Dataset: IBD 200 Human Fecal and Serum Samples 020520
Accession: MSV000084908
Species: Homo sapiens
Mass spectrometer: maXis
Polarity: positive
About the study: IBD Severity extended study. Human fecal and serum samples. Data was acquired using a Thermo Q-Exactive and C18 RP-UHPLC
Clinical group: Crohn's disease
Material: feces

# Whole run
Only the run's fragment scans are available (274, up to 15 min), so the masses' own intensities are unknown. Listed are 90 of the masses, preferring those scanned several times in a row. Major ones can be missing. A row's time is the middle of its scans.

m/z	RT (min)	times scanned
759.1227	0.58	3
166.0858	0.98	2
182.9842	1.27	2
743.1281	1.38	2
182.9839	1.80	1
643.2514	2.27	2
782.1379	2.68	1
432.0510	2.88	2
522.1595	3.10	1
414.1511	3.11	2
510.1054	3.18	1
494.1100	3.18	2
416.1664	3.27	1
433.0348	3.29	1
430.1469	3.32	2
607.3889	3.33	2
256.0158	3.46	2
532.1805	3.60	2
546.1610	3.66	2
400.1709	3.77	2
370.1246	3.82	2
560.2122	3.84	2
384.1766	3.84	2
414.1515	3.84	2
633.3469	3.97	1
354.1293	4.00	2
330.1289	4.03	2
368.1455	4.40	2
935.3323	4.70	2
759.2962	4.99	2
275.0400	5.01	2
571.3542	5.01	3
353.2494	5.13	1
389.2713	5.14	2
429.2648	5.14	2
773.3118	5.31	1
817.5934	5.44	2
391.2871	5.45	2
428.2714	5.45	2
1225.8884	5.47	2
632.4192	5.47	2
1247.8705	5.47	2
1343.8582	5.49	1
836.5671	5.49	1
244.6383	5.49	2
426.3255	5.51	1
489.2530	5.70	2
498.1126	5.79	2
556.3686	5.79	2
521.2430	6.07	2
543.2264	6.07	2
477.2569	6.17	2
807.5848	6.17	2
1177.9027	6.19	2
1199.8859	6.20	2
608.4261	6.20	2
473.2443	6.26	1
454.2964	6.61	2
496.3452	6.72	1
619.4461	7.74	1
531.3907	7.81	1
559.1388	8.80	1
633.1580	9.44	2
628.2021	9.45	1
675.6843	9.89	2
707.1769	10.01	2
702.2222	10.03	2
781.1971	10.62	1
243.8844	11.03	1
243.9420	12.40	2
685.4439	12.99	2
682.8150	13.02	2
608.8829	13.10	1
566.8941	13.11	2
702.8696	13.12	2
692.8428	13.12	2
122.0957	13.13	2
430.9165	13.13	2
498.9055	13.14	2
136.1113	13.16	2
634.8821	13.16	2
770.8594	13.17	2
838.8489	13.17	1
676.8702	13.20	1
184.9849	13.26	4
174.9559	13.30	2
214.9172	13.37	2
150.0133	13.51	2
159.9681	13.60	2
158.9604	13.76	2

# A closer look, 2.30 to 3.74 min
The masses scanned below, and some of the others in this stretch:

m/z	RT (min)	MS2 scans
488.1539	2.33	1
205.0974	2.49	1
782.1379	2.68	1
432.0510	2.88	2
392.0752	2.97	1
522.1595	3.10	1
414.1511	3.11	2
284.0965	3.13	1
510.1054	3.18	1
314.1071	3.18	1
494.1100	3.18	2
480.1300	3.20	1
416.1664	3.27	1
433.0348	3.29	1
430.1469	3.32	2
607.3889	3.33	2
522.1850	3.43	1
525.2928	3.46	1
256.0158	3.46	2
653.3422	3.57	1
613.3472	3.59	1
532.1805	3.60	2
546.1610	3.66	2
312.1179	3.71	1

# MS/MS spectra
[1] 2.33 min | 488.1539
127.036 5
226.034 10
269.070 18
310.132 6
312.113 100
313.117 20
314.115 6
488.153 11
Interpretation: Ion C23H26N3O7S+, likely [M+H]+ of C23H25N3O7S; structure open. Class: Benzothiazepines.
Possible structures for C23H25N3O7S [M+H]+ (probability):
- 0.23 O=C(O)C1OC(Oc2ccc3c(c2)Sc2ccccc2C(N2CCNCC2)=N3)C(O)C(O)C1O (in silico)
- 0.77 not listed

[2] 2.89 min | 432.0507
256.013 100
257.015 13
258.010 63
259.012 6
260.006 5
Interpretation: Ranked ion formulas (unconfirmed): C20H15ClNO8+, score 0.12. Precursor loses C6H8O6 to 256.013.

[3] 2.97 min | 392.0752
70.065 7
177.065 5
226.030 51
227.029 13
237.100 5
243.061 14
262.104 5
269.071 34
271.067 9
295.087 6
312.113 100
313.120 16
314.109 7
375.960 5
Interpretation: Assigned ions: 314.109 C16H16N3O4+, 312.113 C17H18N3OS+, 269.071 C15H13N2OS+. Ion C17H18N3O4S2+, likely [M+H]+ of C17H17N3O4S2; structure open.
Possible structures for C17H17N3O4S2 [M+H]+ (probability):
- 0.22 O=S(=O)(O)Oc1ccc2c(c1)Sc1ccccc1C(N1CCNCC1)=N2 (in silico)
- 0.78 not listed

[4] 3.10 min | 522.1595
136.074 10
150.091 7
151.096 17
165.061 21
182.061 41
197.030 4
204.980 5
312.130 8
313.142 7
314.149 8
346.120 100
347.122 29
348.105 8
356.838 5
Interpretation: Assigned ions: 312.130 C17H18N3O3+, 182.061 C9H12NOS+, 151.096 C6H15O4+, 136.074 C8H10NO+. Ion C23H28N3O9S+, likely [M+H]+ of C23H27N3O9S; structure open. Class: Organooxygen compounds.

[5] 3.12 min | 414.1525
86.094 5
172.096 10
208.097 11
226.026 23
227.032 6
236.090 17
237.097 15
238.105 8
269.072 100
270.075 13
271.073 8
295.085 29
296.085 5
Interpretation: Fragment formulas: 269.072 C15H13N2OS+, 236.090 C12H14NO4+. Ion C21H24N3O4S+, likely [M+H]+ of C21H23N3O4S; structure open. Class: Benzothiazepines.
Possible structures for C21H23N3O4S [M+H]+ (probability):
- 0.17 O=C(O)COCCN1CCN(C2=Nc3ccc(O)cc3Sc3ccccc32)CC1 (in silico)
- 0.83 not listed

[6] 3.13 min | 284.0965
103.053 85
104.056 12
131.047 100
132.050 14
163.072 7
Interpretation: Composition C13H18NO4S+; not identified further. Class: Carboxylic acids and derivatives.

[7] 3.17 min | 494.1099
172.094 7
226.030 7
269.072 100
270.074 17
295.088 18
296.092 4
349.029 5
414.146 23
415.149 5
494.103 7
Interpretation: Fragment formulas: 414.146 C21H24N3O4S+, 172.094 C8H14NO3+. Ion C21H24N3O7S2+, likely [M+H]+ of C21H23N3O7S2; structure open.

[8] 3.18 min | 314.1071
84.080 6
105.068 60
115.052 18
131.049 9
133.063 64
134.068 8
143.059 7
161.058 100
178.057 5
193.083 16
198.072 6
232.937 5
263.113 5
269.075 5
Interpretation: Assigned ions: 193.083 C11H13O3+, 161.058 C10H9O2+, 133.063 C9H9O+, 115.052 C9H7+, 105.068 C8H9+, 84.080 C5H10N+. Composition C14H20NO5S+; not identified further.

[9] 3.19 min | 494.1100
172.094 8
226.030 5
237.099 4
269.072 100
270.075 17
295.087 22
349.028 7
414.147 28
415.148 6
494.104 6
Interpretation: Fragments: 414.147 C21H24N3O4S+, 237.099 C15H13N2O+, 172.094 C8H14NO3+. Ion C21H24N3O7S2+, likely [M+H]+ of C21H23N3O7S2; structure open.

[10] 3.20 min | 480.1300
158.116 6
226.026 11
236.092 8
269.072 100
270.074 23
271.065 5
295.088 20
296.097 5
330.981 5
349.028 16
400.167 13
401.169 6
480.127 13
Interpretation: Fragments: 400.167 C21H26N3O3S+, 271.065 C9H19O5S2+, 158.116 C8H16NO2+. Ion C21H26N3O6S2+, likely [M+H]+ of C21H25N3O6S2; structure open.
Possible structures for C21H25N3O6S2 [M+H]+ (probability):
- 0.20 O=S(=O)(O)Oc1ccc2c(c1)Sc1ccccc1C(N1CCN(CCOCCO)CC1)=N2 (in silico)
- 0.80 not listed

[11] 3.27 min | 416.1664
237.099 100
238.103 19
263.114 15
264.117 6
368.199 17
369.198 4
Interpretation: Fragments: 263.114 C17H15N2O+, 237.099 C15H13N2O+. [M+H]+ of C21H25N3O4S; best candidate, uncertain: O=S1c2cc(O)ccc2N=C(N2CCN(CCOCCO)CC2)c2ccccc21.
Possible structures for C21H25N3O4S [M+H]+ (probability):
- 0.54 O=S1c2cc(O)ccc2N=C(N2CCN(CCOCCO)CC2)c2ccccc21
- 0.03 O=S1c2ccccc2N=C(N2CCN(CCOCCO)CC2)c2cc(O)ccc21 (in silico)
- 0.43 not listed

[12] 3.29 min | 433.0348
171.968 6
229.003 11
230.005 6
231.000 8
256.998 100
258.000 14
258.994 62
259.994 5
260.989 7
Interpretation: Ion C15H15Cl2N4O7+, likely [M+H]+ of C15H14Cl2N4O7; structure open.
Possible structures for C15H14Cl2N4O7 [M+H]+ (probability):
- 0.11 Nc1nc(=O)c(-c2cccc(Cl)c2Cl)nn1C1OC(C(=O)O)C(O)C(O)C1O
- 0.04 Nc1nnc(-c2cccc(Cl)c2Cl)c(=O)n1C1OC(C(=O)O)C(O)C(O)C1O (in silico)
- 0.85 not listed

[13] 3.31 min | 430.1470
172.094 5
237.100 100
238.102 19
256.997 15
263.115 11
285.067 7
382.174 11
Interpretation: Fragment formulas: 263.115 C17H15N2O+, 237.100 C15H13N2O+. Ion C21H24N3O5S+, likely [M+H]+ of C21H23N3O5S; structure open.
Possible structures for C21H23N3O5S [M+H]+ (probability):
- 0.20 O=C(O)COCCN1CCN(C2=Nc3ccc(O)cc3S(=O)c3ccccc32)CC1 (in silico)
- 0.80 not listed

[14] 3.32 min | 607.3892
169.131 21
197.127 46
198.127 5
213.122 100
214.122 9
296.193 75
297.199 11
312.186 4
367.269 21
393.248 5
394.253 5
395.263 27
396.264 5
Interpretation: Fragments: 213.122 C10H17N2O3+, 197.127 C10H17N2O2+. Tentatively CC(C)C(NC(=O)C1CCCN1)C(=O)NC(C(=O)NC(C(=O)N1CCCC1C(=O)N1CCCC1C(=O)O)C(C)C)C(C)C or a related isomer (C30H50N6O7, [M+H]+).

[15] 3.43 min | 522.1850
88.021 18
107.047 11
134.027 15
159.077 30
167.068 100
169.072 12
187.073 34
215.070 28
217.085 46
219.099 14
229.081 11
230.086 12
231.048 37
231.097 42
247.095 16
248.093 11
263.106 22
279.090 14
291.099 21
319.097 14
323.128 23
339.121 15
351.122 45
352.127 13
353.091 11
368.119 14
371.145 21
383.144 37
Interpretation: Ranked ion formulas (unconfirmed): C25H32NO9S+, score 0.08. Precursor loses C8H13NO5 to 319.097.

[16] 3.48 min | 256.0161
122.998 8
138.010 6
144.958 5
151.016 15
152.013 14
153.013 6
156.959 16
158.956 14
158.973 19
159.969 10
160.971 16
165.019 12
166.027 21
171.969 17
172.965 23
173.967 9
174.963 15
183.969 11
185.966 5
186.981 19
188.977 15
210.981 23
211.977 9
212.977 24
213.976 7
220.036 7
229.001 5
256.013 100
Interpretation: Peaks explained: 186.981 C7H5Cl2N2+, 172.965 C6H3Cl2N2+, 171.969 C7H4Cl2N+. Neutral formula C9H7Cl2N5 ([M+H]+); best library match lamotrigine, SMILES Nc1nnc(-c2cccc(Cl)c2Cl)c(N)n1.

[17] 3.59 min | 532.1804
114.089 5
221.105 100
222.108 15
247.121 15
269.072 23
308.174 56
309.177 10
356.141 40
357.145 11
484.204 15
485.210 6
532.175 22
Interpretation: Fragments: 484.204 C25H30N3O7+, 221.105 C15H13N2+, 114.089 C6H12NO+. Ion C25H30N3O8S+, likely [M+H]+ of C25H29N3O8S; structure open.
Possible structures for C25H29N3O8S [M+H]+ (probability):
- 0.13 O=C(O)C1OC(OCCN2CCN(C3=Nc4ccccc4[S+]([O-])c4ccccc43)CC2)C(O)C(O)C1O (in silico)
- 0.87 not listed

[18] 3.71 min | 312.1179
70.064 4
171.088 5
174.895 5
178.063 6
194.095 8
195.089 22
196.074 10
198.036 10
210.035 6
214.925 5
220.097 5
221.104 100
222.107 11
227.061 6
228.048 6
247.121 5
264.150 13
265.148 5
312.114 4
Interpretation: Fragments: 228.048 C13H10NOS+, 221.104 C15H13N2+, 198.036 C12H8NS+, 196.074 C13H10NO+, 195.089 C13H11N2+, 194.095 C14H12N+. Likely 6-piperazin-1-ylbenzo[b][1,4]benzothiazepine 11-oxide, O=S1c2ccccc2N=C(N2CCNCC2)c2ccccc21 (C17H17N3OS, [M+H]+).
Possible structures for C17H17N3OS [M+H]+ (probability):
- 0.75 6-piperazin-1-ylbenzo[b][1,4]benzothiazepine 11-oxide, O=S1c2ccccc2N=C(N2CCNCC2)c2ccccc21
- 0.25 not listed

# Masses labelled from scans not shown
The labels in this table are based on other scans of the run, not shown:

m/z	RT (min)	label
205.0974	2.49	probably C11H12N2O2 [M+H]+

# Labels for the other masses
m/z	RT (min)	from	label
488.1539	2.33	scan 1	probably C23H25N3O7S [M+H]+
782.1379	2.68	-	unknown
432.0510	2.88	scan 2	unknown
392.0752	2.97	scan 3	probably C17H17N3O4S2 [M+H]+
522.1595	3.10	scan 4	probably C23H27N3O9S [M+H]+
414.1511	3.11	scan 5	probably C21H23N3O4S [M+H]+
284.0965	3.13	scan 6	C13H18NO4S+
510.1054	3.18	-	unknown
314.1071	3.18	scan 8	C14H20NO5S+
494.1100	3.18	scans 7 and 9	probably C21H23N3O7S2 [M+H]+
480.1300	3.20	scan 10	probably C21H25N3O6S2 [M+H]+
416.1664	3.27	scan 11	tentatively O=S1c2cc(O)ccc2N=C(N2CCN(CCOCCO)CC2)c2ccccc21, C21H25N3O4S [M+H]+
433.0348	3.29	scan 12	probably C15H14Cl2N4O7 [M+H]+
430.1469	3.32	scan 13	probably C21H23N3O5S [M+H]+
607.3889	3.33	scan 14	tentatively CC(C)C(NC(=O)C1CCCN1)C(=O)NC(C(=O)NC(C(=O)N1CCCC1C(=O)N1CCCC1C(=O)O)C(C)C)C(C)C or an isomer, C30H50N6O7 [M+H]+
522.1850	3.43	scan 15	unknown
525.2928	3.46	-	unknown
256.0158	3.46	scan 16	putatively lamotrigine, C9H7Cl2N5 [M+H]+
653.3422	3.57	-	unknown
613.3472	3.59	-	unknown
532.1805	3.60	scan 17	probably C25H29N3O8S [M+H]+
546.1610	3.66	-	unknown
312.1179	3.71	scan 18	likely 6-piperazin-1-ylbenzo[b][1,4]benzothiazepine 11-oxide, C17H17N3OS [M+H]+